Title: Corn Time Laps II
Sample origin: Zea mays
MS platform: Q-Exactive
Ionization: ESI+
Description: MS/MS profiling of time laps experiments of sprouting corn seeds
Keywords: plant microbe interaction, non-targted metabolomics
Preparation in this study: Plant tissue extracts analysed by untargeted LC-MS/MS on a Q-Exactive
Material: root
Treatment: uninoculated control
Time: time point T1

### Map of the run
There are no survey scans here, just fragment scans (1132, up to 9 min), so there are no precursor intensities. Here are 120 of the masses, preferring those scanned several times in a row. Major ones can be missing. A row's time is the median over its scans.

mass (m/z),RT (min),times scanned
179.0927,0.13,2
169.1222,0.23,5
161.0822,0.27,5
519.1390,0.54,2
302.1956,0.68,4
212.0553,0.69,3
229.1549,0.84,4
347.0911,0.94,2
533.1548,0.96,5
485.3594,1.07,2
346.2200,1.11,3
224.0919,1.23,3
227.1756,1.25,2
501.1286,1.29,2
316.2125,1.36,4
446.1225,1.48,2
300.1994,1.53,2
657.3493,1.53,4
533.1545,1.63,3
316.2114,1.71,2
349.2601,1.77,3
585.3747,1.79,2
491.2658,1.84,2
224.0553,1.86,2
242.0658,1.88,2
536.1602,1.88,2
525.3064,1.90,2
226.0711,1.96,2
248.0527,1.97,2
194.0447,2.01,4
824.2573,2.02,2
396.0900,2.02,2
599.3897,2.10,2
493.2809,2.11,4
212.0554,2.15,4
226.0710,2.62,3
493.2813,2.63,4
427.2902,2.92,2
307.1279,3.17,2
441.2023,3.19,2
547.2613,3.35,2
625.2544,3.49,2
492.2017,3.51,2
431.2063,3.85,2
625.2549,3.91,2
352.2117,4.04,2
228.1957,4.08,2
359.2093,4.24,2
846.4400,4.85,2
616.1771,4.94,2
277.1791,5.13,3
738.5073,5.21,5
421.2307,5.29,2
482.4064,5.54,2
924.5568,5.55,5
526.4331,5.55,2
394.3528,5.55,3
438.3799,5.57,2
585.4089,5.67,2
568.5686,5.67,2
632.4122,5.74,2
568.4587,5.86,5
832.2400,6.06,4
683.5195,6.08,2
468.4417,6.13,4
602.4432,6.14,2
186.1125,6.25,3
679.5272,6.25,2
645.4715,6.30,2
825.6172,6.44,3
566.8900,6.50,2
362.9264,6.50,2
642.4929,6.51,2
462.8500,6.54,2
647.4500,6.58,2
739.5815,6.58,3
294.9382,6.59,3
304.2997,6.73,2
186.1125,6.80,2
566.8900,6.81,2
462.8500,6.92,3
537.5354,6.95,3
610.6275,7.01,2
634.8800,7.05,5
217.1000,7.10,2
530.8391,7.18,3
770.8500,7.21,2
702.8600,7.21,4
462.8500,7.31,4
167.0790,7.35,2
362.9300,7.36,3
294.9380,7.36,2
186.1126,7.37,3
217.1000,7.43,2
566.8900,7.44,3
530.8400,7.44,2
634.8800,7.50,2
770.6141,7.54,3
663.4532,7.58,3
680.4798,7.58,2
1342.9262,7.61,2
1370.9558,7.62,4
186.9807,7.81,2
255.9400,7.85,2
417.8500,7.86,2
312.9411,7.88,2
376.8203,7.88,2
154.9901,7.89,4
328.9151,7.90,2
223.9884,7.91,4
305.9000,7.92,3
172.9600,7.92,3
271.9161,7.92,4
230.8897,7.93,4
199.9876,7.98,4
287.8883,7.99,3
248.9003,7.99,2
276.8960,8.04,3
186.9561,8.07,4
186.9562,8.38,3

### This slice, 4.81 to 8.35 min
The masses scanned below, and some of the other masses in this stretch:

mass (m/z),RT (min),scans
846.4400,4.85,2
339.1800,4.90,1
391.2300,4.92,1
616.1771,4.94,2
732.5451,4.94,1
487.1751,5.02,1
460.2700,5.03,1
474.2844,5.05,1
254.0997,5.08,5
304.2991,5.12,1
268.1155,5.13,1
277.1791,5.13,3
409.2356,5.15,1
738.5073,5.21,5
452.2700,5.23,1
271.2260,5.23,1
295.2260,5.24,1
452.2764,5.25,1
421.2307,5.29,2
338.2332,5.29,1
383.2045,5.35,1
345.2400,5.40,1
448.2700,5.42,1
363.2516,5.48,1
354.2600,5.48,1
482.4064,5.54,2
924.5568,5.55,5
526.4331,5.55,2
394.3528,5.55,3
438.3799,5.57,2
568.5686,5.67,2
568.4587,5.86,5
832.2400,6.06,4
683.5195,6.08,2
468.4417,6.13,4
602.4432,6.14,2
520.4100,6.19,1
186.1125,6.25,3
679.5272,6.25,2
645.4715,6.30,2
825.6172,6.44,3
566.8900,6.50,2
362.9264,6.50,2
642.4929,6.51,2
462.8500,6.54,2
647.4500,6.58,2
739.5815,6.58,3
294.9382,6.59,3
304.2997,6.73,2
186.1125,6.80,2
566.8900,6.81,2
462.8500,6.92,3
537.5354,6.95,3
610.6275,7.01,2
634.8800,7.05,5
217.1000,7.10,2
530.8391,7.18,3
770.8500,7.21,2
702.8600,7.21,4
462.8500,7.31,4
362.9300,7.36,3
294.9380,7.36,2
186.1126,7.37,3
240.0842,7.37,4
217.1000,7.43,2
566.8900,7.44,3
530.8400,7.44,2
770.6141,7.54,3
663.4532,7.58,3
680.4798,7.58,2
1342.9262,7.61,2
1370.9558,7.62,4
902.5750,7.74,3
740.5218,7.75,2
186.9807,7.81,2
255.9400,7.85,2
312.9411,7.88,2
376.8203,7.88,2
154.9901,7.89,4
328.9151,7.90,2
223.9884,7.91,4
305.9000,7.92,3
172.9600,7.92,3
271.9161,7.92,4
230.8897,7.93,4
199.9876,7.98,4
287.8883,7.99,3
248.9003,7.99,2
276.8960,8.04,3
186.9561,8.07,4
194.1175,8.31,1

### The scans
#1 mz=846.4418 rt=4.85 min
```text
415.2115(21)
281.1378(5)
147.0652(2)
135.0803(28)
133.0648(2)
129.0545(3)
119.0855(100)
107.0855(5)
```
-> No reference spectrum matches. No confident formula. By mass alone: 119.0855 C9H11+, 107.0855 C8H11+.

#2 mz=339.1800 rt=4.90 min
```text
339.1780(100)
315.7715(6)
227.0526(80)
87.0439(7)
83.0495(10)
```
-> Ion C16H28NaO6+, likely [M+Na]+ of C16H28O6; structure open. This scan alone may not settle the call. (p = 0.75).
Annotated peaks: 83.0495 C5H7O+; 87.0439 C4H7O2+; 227.0526 C8H12NaO6+; 339.1780 precursor

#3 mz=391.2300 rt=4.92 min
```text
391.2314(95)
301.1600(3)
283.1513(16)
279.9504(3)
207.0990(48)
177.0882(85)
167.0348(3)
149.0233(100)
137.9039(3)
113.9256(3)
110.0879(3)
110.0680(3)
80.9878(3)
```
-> Likely Hexa(methoxymethyl)melamine, COCN(COC)c1nc(N(COC)COC)nc(N(COC)COC)n1 (C15H30N6O6, [M+H]+). (p = 0.79).
Annotated peaks: 149.0233 C8H5O3+; 177.0882 C7H9N6+; 207.0990 C8H11N6O+; 283.1513 C13H21N3O4+•; 391.2314 precursor
Structure candidates for C15H30N6O6 [M+H]+, most likely first: Hexa(methoxymethyl)melamine, COCN(COC)c1nc(N(COC)COC)nc(N(COC)COC)n1: 79%; none of these: 21%

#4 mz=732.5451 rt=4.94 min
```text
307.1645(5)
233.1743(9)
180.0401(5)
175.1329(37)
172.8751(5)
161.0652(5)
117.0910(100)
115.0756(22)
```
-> Likely PPG (12), CC(O)COC(C)COC(C)COC(C)COC(C)COC(C)COC(C)COC(C)COC(C)COC(C)COC(C)COC(C)CO (C36H74O13, [M+NH4]+). (p = 0.87). Likely class: Organooxygen compounds.
Annotated peaks: 115.0756 C6H11O2+; 117.0910 C6H13O2+; 175.1329 C9H19O3+; 233.1743 C12H25O4+
Structure candidates for C36H74O13 [M+NH4]+, most likely first: PPG (12), CC(O)COC(C)COC(C)COC(C)COC(C)COC(C)COC(C)COC(C)COC(C)COC(C)COC(C)COC(C)CO: 87%; none of these: 13%

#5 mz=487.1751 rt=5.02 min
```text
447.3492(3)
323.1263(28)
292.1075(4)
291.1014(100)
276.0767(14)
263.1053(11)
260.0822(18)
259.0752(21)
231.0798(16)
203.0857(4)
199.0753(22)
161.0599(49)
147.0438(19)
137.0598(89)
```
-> Ion C29H27O7+, likely [M+H]+ of C29H26O7; structure open. (p = 0.87).
Annotated peaks: 137.0598 C8H9O2+; 147.0438 C9H7O2+; 161.0599 C10H9O2+; 199.0753 C13H11O2+; 203.0857 C16H11+; 231.0798 C17H11O+; 259.0752 C18H11O2+; 260.0822 C18H12O2+•; 263.1053 C18H15O2+; 276.0767 C18H12O3+•; 291.1014 C19H15O3+; 323.1263 C20H19O4+

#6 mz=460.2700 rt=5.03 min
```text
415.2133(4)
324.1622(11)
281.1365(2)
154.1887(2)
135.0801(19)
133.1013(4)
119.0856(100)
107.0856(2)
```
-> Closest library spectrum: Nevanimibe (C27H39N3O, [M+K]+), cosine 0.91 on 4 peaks; too weak to name it. No confident formula. By mass alone: 119.0856 C9H11+.

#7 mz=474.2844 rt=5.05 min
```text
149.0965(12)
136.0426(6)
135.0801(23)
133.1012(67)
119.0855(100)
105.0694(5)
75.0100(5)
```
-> Best ion formula, uncertain: C27H40NO6+. (p = 0.81).
Annotated peaks: 105.0694 C8H9+; 119.0855 C9H11+; 133.1012 C10H13+; 135.0801 C9H11O+; 149.0965 C10H13O+

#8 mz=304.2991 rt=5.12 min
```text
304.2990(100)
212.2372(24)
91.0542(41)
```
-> Benzododecinium, CCCCCCCCCCCC[N+](C)(C)Cc1ccccc1 or a close isomer (C21H38N, [M]+). (p = 0.97). Likely class: Benzene and substituted derivatives.
Annotated peaks: 91.0542 C7H7+; 212.2372 C14H30N+ loss of C7H8; 304.2990 precursor

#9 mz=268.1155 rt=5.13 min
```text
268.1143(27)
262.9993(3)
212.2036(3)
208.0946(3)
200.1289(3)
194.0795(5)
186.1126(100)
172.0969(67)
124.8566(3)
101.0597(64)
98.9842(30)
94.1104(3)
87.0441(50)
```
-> Best ion formula, uncertain: C11H19NNaO5+. Another ion of the same compound would help confirm this. (p = 0.71).
Annotated peaks: 87.0441 C4H7O2+; 101.0597 C5H9O2+; 172.0969 C8H14NO3+ loss of C3H5NaO2; 186.1126 C9H16NO3+ loss of C2H3NaO2; 194.0795 C8H13NNaO3+ loss of C3H6O2; 268.1143 precursor

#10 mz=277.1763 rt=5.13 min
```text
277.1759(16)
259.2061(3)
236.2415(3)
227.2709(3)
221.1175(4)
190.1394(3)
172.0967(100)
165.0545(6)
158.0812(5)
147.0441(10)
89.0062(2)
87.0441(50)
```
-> Best ion formula, uncertain: C12H25N2O5+. (p = 0.90).
Annotated peaks: 87.0441 C4H7O2+; 147.0441 C9H7O2+; 158.0812 C7H12NO3+; 172.0967 C8H14NO3+; 277.1759 precursor

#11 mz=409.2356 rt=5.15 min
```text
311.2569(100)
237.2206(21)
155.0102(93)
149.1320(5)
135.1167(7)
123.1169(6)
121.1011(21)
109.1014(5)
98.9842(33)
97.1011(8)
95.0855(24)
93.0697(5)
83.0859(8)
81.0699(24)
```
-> A weak lead: LPA 16:1, C19H37O7P, [M+H]+. (p = 0.56).
Annotated peaks: 81.0699 C6H9+; 83.0859 C6H11+; 93.0697 C7H9+; 95.0855 C7H11+; 97.1011 C7H13+; 98.9842 H4O4P+; 109.1014 C8H13+; 121.1011 C9H13+; 123.1169 C9H15+; 135.1167 C10H15+; 149.1320 C11H17+; 155.0102 C3H8O5P+; 237.2206 C16H29O+; 311.2569 C19H35O3+ loss of H3PO4

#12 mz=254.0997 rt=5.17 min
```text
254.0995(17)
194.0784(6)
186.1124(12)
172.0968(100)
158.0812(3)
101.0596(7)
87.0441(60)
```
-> [M+Na]+ of C10H17NO5; best candidate, uncertain: 2-[acetyl(2-acetyloxyethyl)amino]ethyl acetate, CC(=O)OCCN(CCOC(C)=O)C(C)=O. (p = 0.65). Likely class: Carboxylic acids and derivatives.
Annotated peaks: 87.0441 C4H7O2+; 101.0596 C5H9O2+; 172.0968 C8H14NO3+ loss of C2H3NaO2; 186.1124 C9H16NO3+ loss of CHNaO2; 194.0784 C8H13NNaO3+ loss of C2H4O2; 254.0995 precursor
Structure candidates for C10H17NO5 [M+Na]+, most likely first: 2-[acetyl(2-acetyloxyethyl)amino]ethyl acetate, CC(=O)OCCN(CCOC(C)=O)C(C)=O: 65%; none of these: 35%

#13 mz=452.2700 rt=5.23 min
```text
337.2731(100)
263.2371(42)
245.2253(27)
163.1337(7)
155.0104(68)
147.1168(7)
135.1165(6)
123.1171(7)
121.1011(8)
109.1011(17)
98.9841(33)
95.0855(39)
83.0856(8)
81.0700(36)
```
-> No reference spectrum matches. No confident formula. By mass alone: 163.1337 C8H19O3+, 147.1168 C11H15+, 135.1165 C10H15+, 123.1171 C9H15+, 121.1011 C9H13+, 109.1011 C8H13+, 95.0855 C7H11+, 83.0856 C6H11+, 81.0700 C6H9+.

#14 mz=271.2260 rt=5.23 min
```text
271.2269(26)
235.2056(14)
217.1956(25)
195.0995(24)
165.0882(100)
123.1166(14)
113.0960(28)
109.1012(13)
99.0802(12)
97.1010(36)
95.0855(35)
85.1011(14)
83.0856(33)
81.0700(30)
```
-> Ion formula C16H31O3+; adduct and structure open. (p = 0.98).
Annotated peaks: 81.0700 C6H9+; 83.0856 C6H11+; 85.1011 C6H13+; 95.0855 C7H11+; 97.1010 C7H13+; 99.0802 C6H11O+; 109.1012 C8H13+; 113.0960 C7H13O+; 123.1166 C9H15+; 217.1956 C16H25+ loss of 3 H2O; 235.2056 C16H27O+ loss of 2 H2O; 271.2269 precursor

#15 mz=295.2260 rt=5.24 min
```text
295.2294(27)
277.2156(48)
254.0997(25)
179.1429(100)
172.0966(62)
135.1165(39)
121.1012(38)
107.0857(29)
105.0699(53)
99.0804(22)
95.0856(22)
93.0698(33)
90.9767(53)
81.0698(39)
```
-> Ion C18H31O3+, likely [M+H]+ of C18H30O3; structure open. (p = 0.86).
Annotated peaks: 81.0698 C6H9+; 93.0698 C7H9+; 95.0856 C7H11+; 99.0804 C6H11O+; 105.0699 C8H9+; 107.0857 C8H11+; 121.1012 C9H13+; 135.1165 C10H15+; 179.1429 C12H19O+; 277.2156 C18H29O2+ loss of H2O; 295.2294 precursor

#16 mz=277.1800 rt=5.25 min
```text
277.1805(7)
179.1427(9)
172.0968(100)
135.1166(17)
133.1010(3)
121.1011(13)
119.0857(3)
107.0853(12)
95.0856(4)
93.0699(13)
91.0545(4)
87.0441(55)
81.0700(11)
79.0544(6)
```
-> Best ion formula, uncertain: C17H25O3+. This scan alone may not settle the call. (p = 0.84).
Annotated peaks: 79.0544 C6H7+; 81.0700 C6H9+; 87.0441 C4H7O2+; 93.0699 C7H9+; 95.0856 C7H11+; 107.0853 C8H11+; 121.1011 C9H13+; 135.1166 C10H15+; 179.1427 C12H19O+ loss of C5H6O2; 277.1805 precursor

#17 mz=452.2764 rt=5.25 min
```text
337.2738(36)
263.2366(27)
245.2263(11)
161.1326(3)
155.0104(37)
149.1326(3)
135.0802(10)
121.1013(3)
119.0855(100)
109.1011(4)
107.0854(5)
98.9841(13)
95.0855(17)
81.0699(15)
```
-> Best ion formula, uncertain: C21H43NO7P+. (p = 0.74).
Annotated peaks: 81.0699 C6H9+; 95.0855 C7H11+; 98.9841 H4O4P+; 107.0854 C8H11+; 119.0855 C9H11+; 135.0802 C9H11O+; 155.0104 C3H8O5P+; 245.2263 C18H29+; 263.2366 C18H31O+

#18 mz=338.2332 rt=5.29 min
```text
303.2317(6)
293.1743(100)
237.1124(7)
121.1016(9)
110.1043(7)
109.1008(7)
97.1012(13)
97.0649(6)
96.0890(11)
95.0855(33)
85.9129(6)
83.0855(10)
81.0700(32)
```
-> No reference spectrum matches. Tentative formulas, best first: C19H32NO4+, score 0.83. Under C19H32NO4+: peaks explained: 293.1743 C17H25O4+, 237.1124 C13H17O4+, 121.1016 C9H13+, 109.1008 C8H13+, 97.1012 C7H13+, 97.0649 C6H9O+, 95.0855 C7H11+, 83.0855 C6H11+, 81.0700 C6H9+. Mass differences fit C2H7N to 293.1743.

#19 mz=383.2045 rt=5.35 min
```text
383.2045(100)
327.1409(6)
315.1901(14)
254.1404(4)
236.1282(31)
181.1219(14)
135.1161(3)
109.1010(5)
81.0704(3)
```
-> Best ion formula, uncertain: C18H32NaO7+. The call may need more than this one scan.

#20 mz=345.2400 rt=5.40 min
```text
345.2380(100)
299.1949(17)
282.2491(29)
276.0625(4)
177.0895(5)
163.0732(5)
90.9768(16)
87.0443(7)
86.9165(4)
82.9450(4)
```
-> Best ion formula, uncertain: C20H34NaO3+. Another ion of the same compound would help confirm this.

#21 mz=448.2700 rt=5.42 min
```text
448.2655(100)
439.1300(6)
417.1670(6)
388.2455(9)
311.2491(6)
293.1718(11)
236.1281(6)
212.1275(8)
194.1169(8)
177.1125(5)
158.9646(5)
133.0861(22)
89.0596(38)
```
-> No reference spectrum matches. No confident formula. By mass alone: 133.0861 C6H13O3+, 89.0596 C4H9O2+. Possible markers: 133.0861 (polyethylene glycol unit), 89.0596 (polyethylene glycol unit).

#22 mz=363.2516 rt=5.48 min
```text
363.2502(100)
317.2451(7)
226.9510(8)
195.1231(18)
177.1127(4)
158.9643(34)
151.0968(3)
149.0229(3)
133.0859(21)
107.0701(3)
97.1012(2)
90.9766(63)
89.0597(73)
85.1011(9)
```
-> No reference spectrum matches. No confident formula. By mass alone: 89.0597 C4H9O2+, 85.1011 C6H13+. Possible markers: 89.0597 (polyethylene glycol unit).

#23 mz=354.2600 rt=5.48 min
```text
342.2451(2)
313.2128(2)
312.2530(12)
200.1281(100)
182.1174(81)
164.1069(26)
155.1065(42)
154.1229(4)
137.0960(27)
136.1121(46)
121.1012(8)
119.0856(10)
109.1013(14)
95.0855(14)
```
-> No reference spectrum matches. No confident formula. By mass alone: 136.1121 C9H14N+, 121.1012 C9H13+, 119.0856 C9H11+, 109.1013 C8H13+, 95.0855 C7H11+.

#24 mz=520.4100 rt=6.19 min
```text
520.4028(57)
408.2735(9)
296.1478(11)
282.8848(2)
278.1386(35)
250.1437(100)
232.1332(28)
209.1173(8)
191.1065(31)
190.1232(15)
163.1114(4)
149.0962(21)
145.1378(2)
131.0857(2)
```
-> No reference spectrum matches. Tentative formulas, best first: C30H54N3O4+, score 0.61. Top candidate: [M+H]+ of C30H53N3O4. Under C30H54N3O4+: fragment formulas: 278.1386 C15H20NO4+, 250.1437 C14H20NO3+, 232.1332 C14H18NO2+, 209.1173 C12H17O3+, 191.1065 C12H15O2+, 190.1232 C12H16NO+, 149.0962 C10H13O+.

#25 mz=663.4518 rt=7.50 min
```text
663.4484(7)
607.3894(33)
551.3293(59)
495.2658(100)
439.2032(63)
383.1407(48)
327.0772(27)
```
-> Level 2: Tris(2,4-di-tert-butylphenyl)phosphate | C42H63O4P | [M+H]+ | CC(C)(C)c1ccc(OP(=O)(Oc2ccc(C(C)(C)C)cc2C(C)(C)C)Oc2ccc(C(C)(C)C)cc2C(C)(C)C)c(C(C)(C)C)c1. Compound class: Organic acids and derivatives / Organic phosphoric acids and derivatives.
Annotated peaks: 383.1407 C22H24O4P+; 439.2032 C26H32O4P+; 495.2658 C30H40O4P+; 551.3293 C34H48O4P+; 607.3894 C38H56O4P+ loss of C4H8; 663.4484 precursor

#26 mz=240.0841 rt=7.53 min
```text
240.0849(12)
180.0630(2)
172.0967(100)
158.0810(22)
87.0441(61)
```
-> Ion formula C9H15NNaO5+; adduct and structure open. Another ion of the same compound would help confirm this. (p = 0.96).
Annotated peaks: 87.0441 C4H7O2+; 158.0810 C7H12NO3+ loss of C2H3NaO2; 172.0967 C8H14NO3+ loss of CHNaO2; 240.0849 precursor

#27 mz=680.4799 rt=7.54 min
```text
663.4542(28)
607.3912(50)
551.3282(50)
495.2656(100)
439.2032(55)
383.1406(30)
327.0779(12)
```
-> Elutes with scan 25, and together they fit one molecule, C42H63O4P, as [M+H]+ there and [M+NH4]+ here. Tris(2,4-di-tert-butylphenyl)phosphate, CC(C)(C)c1ccc(OP(=O)(Oc2ccc(C(C)(C)C)cc2C(C)(C)C)Oc2ccc(C(C)(C)C)cc2C(C)(C)C)c(C(C)(C)C)c1 or a close isomer (C42H63O4P, [M+NH4]+). (p = 0.92).
Annotated peaks: 327.0779 C18H16O4P+; 383.1406 C22H24O4P+; 439.2032 C26H32O4P+; 495.2656 C30H40O4P+; 551.3282 C34H48O4P+; 607.3912 C38H56O4P+ loss of C4H11N; 663.4542 C42H64O4P+ loss of NH3
Structure candidates for C42H63O4P [M+NH4]+, most likely first: Tris(2,4-di-tert-butylphenyl)phosphate, CC(C)(C)c1ccc(OP(=O)(Oc2ccc(C(C)(C)C)cc2C(C)(C)C)Oc2ccc(C(C)(C)C)cc2C(C)(C)C)c(C(C)(C)C)c1: 42%; none of these: 58%

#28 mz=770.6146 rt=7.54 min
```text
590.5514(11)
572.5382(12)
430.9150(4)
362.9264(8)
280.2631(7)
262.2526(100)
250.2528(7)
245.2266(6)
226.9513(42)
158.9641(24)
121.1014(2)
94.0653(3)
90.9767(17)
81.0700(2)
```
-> Lipid HexCer 38:2;O3 (C44H83NO9, [M+H]+); chains and positions are not fixed. (p = 0.96).
Annotated peaks: 245.2266 C18H29+; 250.2528 C17H32N+; 262.2526 C18H32N+; 280.2631 C18H34NO+; 572.5382 C38H70NO2+; 590.5514 C38H72NO3+

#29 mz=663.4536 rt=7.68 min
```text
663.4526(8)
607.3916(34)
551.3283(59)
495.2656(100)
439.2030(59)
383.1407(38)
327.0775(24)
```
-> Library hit: Tris(2,4-di-tert-butylphenyl)phosphate; C42H63O4P; [M+H]+; CC(C)(C)c1ccc(OP(=O)(Oc2ccc(C(C)(C)C)cc2C(C)(C)C)Oc2ccc(C(C)(C)C)cc2C(C)(C)C)c(C(C)(C)C)c1.
Annotated peaks: 383.1407 C22H24O4P+; 439.2030 C26H32O4P+; 495.2656 C30H40O4P+; 551.3283 C34H48O4P+; 607.3916 C38H56O4P+ loss of C4H8; 663.4526 precursor

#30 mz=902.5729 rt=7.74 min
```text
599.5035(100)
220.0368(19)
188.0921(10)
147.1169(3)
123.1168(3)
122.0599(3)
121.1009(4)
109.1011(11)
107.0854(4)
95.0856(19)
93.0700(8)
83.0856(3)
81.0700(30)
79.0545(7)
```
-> Ion C47H85NO13P+, likely [M+H]+ of C47H84NO13P; structure open. (p = 0.98). Likely class: Glycerophospholipids.
Annotated peaks: 79.0545 C6H7+; 81.0700 C6H9+; 93.0700 C7H9+; 95.0856 C7H11+; 109.1011 C8H13+; 188.0921 C8H14NO4+; 220.0368 C7H11NO5P+; 599.5035 C39H67O4+
Structure candidates for C47H84NO13P [M+H]+, most likely first: CCCCCC=CCC=CCCCCCCCC(=O)OCC(COP(=O)(O)OCCNCC1(O)OCC(O)C(O)C1O)OC(=O)CCCCCCCC=CCC=CCCCCC (in silico): 16%; none of these: 84%

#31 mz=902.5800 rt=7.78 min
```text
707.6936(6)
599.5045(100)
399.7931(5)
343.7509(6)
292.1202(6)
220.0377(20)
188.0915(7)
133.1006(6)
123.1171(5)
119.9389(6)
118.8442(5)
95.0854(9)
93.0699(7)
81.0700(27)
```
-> Ion C47H85NO13P+, likely [M+H]+ of C47H84NO13P; structure open. (p = 0.90).
Annotated peaks: 81.0700 C6H9+; 93.0699 C7H9+; 95.0854 C7H11+; 123.1171 C9H15+; 133.1006 C10H13+; 188.0915 C8H14NO4+; 220.0377 C7H11NO5P+; 599.5045 C39H67O4+
Structure candidates for C47H84NO13P [M+H]+, most likely first: CCCCCC=CCC=CCC=CCC=CCCCC(=O)OC(COC(=O)CCCCCCCCCCCCCCC)COP(=O)(O)OCCNCC1(O)OCC(O)C(O)C1O: 10%; CCCCCC=CCC=CCCCCCCCC(=O)OCC(COP(=O)(O)OCCNCC1(O)OCC(O)C(O)C1O)OC(=O)CCCCCCCC=CCC=CCCCCC (in silico): 5%; none of these: 85%

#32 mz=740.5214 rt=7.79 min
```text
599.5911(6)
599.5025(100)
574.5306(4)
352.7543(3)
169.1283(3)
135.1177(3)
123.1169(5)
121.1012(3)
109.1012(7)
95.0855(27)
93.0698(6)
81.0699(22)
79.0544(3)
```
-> [M+H]+ of PE 36:4, C41H74NO8P (rule-based lipid annotation).
Annotated peaks: 81.0699 C6H9+; 93.0698 C7H9+; 95.0855 C7H11+; 109.1012 C8H13+; 123.1169 C9H15+; 599.5025 C39H67O4+

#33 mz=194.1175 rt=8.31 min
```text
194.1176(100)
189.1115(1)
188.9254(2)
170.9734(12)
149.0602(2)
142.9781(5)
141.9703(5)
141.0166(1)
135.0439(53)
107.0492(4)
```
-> Ion formula C11H16NO2+; adduct and structure open. (p = 0.99).
Annotated peaks: 107.0492 C7H7O+ loss of C4H9NO; 135.0439 C8H7O2+ loss of C3H9N; 194.1176 precursor

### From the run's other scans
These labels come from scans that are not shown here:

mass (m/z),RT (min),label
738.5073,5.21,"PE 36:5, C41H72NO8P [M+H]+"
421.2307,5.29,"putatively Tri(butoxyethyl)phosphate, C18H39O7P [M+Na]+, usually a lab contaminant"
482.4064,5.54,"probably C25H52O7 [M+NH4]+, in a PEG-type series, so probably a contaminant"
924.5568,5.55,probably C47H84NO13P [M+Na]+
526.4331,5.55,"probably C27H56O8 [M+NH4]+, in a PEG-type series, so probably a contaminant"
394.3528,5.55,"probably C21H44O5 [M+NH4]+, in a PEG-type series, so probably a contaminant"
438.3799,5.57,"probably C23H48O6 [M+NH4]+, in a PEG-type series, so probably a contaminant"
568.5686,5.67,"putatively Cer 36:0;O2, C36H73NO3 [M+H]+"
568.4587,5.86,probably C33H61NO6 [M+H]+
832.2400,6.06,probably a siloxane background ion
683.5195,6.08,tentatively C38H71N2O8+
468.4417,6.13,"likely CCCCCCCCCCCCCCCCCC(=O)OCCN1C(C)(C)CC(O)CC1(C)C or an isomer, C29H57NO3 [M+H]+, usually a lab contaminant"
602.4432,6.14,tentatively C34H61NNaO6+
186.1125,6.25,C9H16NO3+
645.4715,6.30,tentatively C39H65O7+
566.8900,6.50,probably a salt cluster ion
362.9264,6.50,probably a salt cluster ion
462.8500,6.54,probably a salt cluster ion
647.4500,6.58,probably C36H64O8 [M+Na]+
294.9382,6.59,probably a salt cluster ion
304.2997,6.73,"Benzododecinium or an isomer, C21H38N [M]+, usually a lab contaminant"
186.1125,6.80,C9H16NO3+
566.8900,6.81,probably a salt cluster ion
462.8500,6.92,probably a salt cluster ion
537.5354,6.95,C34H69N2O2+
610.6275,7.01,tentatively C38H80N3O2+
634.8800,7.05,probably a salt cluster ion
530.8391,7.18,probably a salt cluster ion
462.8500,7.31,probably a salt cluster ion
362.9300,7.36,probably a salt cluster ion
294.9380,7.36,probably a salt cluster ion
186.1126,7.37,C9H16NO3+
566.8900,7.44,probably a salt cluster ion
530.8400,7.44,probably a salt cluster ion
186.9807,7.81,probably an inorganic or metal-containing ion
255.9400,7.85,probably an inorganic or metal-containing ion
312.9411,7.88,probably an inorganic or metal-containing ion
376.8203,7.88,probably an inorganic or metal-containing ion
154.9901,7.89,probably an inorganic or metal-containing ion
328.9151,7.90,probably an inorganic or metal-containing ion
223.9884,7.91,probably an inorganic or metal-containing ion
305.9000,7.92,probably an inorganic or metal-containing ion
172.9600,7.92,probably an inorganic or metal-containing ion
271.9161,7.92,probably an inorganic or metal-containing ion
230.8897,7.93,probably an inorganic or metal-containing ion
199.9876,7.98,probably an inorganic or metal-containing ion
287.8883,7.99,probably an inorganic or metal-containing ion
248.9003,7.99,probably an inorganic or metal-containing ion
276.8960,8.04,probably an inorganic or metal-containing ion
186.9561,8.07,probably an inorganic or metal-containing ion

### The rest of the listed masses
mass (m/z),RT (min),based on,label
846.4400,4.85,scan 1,unknown
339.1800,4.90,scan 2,probably C16H28O6 [M+Na]+
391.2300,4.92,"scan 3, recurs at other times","likely Hexa(methoxymethyl)melamine, C15H30N6O6 [M+H]+, usually a lab contaminant (perhaps background, or a peak's tail)"
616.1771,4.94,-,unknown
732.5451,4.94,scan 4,"likely PPG (12), C36H74O13 [M+NH4]+, usually a lab contaminant"
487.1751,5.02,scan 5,probably C29H26O7 [M+H]+
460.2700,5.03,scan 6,unknown
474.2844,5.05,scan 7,tentatively C27H40NO6+
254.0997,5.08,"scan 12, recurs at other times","tentatively 2-[acetyl(2-acetyloxyethyl)amino]ethyl acetate, C10H17NO5 [M+Na]+, usually a lab contaminant (perhaps background, or a peak's tail)"
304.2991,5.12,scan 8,"Benzododecinium or an isomer, C21H38N [M]+, usually a lab contaminant"
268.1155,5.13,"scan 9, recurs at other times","tentatively C11H19NNaO5+ (perhaps background, or a peak's tail)"
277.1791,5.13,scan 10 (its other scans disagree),tentatively C12H25N2O5+
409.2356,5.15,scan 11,"tentatively LPA 16:1, C19H37O7P [M+H]+"
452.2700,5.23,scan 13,unknown
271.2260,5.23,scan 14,C16H31O3+
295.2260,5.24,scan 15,probably C18H30O3 [M+H]+
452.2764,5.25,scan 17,tentatively C21H43NO7P+
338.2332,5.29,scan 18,unknown
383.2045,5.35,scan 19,tentatively C18H32NaO7+
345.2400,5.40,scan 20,tentatively C20H34NaO3+
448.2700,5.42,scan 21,unknown
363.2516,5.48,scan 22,unknown
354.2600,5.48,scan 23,unknown
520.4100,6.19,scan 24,unknown
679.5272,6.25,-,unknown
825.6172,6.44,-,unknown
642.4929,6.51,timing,probably [M+NH4]+ of the molecule that gives 647.4500 (C36H64O8)
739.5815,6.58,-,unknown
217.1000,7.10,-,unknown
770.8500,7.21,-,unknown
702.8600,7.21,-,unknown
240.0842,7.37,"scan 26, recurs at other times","probably C9H15NNaO5+ (perhaps background, or a peak's tail)"
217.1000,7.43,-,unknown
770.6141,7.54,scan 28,"HexCer 38:2;O3, C44H83NO9 [M+H]+"
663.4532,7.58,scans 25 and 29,"putatively Tris(2,4-di-tert-butylphenyl)phosphate, C42H63O4P [M+H]+, usually a lab contaminant"
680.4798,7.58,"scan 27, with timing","probably [M+NH4]+ of the molecule that gives 663.4532 (putatively Tris(2,4-di-tert-butylphenyl)phosphate), usually a lab contaminant"
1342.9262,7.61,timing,"probably [2M+NH4]+ of the molecule that gives 663.4532 (putatively Tris(2,4-di-tert-butylphenyl)phosphate), usually a lab contaminant"
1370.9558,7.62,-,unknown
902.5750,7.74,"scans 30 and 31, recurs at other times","probably C47H84NO13P [M+H]+ (perhaps background, or a peak's tail)"
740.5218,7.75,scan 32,"PE 36:4, C41H74NO8P [M+H]+"
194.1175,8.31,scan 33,C11H16NO2+

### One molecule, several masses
- At 6.58 min, 2 masses probably come from one molecule, C36H64O8: 647.4500 [M+Na]+ and 642.4929 [M+NH4]+.
- At 7.58 min, 3 masses probably come from one molecule, putatively Tris(2,4-di-tert-butylphenyl)phosphate (C42H63O4P), usually a lab contaminant: 663.4532 [M+H]+, 680.4798 [M+NH4]+ and 1342.9262 [2M+NH4]+.